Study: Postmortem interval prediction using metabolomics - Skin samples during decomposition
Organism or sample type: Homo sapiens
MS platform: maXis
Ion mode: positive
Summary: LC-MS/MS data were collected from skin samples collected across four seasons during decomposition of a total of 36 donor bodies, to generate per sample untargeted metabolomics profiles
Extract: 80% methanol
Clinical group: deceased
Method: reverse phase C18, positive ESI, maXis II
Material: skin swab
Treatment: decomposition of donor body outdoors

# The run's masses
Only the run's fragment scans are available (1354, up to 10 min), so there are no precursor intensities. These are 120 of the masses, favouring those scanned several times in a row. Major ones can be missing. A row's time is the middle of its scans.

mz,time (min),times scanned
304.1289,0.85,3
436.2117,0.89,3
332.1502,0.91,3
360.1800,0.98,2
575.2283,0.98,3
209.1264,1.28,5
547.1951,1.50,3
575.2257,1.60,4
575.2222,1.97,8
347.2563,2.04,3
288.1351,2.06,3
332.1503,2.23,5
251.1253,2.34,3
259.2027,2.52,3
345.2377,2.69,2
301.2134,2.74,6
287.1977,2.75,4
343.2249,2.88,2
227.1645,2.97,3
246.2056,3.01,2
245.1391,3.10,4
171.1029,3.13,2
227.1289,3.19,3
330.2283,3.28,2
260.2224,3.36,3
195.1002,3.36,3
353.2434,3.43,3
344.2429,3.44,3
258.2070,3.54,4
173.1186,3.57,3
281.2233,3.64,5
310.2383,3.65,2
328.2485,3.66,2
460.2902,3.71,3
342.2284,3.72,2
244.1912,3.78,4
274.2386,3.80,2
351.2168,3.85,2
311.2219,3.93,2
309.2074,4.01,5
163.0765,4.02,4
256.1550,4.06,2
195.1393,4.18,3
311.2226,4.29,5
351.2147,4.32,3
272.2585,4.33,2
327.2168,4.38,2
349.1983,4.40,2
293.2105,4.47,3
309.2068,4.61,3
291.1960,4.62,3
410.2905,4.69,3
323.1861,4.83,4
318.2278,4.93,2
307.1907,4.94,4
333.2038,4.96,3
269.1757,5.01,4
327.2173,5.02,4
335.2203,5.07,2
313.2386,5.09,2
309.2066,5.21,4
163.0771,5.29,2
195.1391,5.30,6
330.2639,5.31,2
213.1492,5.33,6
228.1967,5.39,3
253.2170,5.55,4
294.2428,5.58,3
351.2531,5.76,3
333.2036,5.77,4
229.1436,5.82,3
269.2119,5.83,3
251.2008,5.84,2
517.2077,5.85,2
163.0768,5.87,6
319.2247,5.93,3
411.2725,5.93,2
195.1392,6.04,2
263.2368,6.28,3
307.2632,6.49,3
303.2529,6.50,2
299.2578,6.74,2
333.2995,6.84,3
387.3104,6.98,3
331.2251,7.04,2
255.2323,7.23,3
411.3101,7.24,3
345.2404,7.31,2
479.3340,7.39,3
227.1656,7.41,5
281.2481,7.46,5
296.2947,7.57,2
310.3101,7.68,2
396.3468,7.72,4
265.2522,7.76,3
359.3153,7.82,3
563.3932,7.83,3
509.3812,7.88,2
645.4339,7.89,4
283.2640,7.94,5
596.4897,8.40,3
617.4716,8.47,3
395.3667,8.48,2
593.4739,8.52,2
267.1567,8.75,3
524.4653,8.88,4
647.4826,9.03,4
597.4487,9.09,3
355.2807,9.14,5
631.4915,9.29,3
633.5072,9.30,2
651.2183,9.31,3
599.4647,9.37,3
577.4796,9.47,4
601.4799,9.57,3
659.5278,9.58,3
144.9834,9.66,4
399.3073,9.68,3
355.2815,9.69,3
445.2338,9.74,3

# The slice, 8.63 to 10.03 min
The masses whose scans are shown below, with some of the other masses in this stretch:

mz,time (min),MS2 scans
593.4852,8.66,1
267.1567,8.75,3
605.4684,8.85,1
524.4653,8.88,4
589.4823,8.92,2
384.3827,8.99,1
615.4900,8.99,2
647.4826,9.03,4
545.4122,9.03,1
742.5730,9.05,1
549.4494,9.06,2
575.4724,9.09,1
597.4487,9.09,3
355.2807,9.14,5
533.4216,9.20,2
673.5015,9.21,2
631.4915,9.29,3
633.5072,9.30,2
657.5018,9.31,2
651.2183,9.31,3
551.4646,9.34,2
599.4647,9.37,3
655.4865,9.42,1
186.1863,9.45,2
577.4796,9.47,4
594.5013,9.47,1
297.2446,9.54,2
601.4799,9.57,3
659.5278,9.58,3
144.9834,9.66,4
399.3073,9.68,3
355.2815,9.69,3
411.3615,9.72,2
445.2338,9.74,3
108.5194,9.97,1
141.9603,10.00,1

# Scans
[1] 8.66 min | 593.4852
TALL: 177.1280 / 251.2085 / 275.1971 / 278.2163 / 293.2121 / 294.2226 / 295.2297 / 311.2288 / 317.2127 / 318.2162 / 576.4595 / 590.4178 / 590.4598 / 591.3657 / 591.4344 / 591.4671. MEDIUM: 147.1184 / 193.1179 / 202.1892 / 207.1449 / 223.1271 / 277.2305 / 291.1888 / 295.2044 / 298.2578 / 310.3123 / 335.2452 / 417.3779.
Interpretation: Mass differences fit NH3 to 576.4595. Formula: undetermined. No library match.

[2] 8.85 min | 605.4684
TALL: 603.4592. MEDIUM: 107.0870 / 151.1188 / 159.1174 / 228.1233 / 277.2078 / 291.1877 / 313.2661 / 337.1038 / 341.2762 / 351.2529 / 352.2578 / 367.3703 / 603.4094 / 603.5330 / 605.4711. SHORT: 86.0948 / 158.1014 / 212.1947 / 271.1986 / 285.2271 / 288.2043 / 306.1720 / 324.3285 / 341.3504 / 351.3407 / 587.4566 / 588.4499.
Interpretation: Small ions: 159.1174 C12H15+, 107.0870 C8H11+, 86.0948 C5H12N+. Formula: undetermined. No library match.

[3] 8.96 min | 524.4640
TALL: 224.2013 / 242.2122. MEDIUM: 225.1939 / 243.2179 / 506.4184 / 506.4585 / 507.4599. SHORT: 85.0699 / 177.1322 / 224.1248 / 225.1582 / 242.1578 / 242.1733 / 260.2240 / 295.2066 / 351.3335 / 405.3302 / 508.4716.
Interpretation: Probably Cer 32:2;O3, C32H61NO4, as [M+H]+. (p = 0.75).
Peak formulas, by exact mass: 224.2013 C14H26NO+ | 242.1733 C13H24NO3+ | 242.2122 C14H28NO2+ | 260.2240 C14H30NO3+ | 506.4585 C32H60NO3+

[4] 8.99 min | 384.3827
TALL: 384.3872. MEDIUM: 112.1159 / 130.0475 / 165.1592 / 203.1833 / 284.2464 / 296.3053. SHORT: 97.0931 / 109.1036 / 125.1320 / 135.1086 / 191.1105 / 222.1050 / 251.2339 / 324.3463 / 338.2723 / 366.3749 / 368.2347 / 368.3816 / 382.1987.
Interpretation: Best ion formula, uncertain: C24H50NO2+.

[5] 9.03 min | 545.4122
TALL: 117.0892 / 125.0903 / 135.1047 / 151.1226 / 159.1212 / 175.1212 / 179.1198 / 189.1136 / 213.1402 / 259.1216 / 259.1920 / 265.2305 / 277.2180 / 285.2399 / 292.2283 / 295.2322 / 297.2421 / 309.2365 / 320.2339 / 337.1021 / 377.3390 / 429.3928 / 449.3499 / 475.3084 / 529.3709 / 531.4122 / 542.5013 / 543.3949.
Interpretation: Best ion formula, uncertain: C32H58NaO5+. This ion alone may not settle the call. Much of the strong signal is not assigned to this ion.

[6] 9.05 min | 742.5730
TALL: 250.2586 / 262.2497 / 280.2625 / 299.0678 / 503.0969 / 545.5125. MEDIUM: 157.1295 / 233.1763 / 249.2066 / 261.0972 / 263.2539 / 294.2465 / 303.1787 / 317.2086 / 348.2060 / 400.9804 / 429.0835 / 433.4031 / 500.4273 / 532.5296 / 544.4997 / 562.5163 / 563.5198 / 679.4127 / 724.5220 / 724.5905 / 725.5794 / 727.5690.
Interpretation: Best ion formula, uncertain: C42H80NO9+. A better scan would help confirm this.

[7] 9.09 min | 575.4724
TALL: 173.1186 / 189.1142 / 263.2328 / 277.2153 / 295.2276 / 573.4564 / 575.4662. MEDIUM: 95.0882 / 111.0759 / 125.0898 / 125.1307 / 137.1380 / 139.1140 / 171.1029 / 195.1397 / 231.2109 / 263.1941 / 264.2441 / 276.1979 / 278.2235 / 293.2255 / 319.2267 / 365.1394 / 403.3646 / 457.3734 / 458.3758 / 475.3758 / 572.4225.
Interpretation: Formula: undetermined. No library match.

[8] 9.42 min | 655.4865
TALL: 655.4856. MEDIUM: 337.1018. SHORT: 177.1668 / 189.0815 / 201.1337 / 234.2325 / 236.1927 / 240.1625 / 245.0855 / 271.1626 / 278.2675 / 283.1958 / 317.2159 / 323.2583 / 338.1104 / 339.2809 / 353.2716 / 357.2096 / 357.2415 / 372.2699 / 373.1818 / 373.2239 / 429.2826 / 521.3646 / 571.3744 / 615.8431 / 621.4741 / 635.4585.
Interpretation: Best ion formula, uncertain: C34H68N2NaO8+. This ion alone may not settle the call. (p = 0.59).
Peak formulas, by exact mass: 372.2699 C18H39NNaO5+ | 373.1818 C16H30NaO8+ | 655.4856 C34H68N2NaO8+ precursor

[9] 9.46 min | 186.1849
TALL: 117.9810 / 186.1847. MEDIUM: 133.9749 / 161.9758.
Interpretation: Best ion formula, uncertain: C11H24NO+.

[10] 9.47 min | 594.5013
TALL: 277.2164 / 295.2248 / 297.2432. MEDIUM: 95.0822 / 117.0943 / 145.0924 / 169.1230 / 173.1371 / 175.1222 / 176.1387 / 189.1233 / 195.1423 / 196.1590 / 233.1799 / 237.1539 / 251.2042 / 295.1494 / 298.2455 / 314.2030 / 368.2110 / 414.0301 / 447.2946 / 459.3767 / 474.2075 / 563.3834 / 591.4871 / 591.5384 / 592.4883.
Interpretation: Best ion formula, uncertain: C36H68NO5+. A better scan would help confirm this. Much of the strong signal is not assigned to this ion.

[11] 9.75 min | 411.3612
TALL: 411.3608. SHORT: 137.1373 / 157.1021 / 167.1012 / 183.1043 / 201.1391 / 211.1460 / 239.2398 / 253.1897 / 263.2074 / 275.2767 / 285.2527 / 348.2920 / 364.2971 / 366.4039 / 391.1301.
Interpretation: Best ion formula, uncertain: C29H47O+. A better scan would help confirm this.

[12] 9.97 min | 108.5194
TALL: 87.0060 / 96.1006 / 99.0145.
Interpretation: Reads as inorganic or metal-containing ion. A better scan would help confirm this. (p = 0.59)

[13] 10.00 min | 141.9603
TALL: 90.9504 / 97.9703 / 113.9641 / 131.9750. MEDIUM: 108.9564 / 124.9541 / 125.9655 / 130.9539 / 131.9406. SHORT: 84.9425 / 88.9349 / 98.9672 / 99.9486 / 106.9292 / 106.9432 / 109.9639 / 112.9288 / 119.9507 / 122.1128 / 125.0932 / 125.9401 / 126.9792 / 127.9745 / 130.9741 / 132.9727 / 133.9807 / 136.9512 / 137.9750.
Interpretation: Reads as inorganic or metal-containing ion. A better scan would help confirm this. (p = 0.78)

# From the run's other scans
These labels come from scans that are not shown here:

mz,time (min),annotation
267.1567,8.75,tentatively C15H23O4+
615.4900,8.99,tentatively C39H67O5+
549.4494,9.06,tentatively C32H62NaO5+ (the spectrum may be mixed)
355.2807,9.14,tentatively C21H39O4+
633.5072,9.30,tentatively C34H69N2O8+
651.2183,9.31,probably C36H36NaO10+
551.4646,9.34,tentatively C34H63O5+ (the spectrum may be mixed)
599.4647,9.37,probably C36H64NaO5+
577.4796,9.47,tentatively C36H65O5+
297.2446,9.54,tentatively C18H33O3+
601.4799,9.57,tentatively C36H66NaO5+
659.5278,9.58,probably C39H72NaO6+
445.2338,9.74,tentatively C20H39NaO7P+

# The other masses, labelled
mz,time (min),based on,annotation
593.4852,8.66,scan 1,unknown
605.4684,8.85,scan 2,unknown
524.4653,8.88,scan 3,"likely Cer 32:2;O3, C32H61NO4 [M+H]+"
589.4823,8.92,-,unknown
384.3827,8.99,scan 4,tentatively C24H50NO2+
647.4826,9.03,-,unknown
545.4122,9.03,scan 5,tentatively C32H58NaO5+ (the spectrum may be mixed)
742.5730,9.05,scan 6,tentatively C42H80NO9+
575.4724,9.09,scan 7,unknown
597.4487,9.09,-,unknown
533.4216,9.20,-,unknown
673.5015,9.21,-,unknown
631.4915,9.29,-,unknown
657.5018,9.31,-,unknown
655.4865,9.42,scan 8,tentatively C34H68N2NaO8+
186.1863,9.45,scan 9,tentatively C11H24NO+
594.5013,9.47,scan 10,tentatively C36H68NO5+ (the spectrum may be mixed)
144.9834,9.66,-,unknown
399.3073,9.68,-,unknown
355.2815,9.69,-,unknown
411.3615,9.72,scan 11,tentatively C29H47O+
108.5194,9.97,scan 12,probably an inorganic or metal-containing ion
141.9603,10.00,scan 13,probably an inorganic or metal-containing ion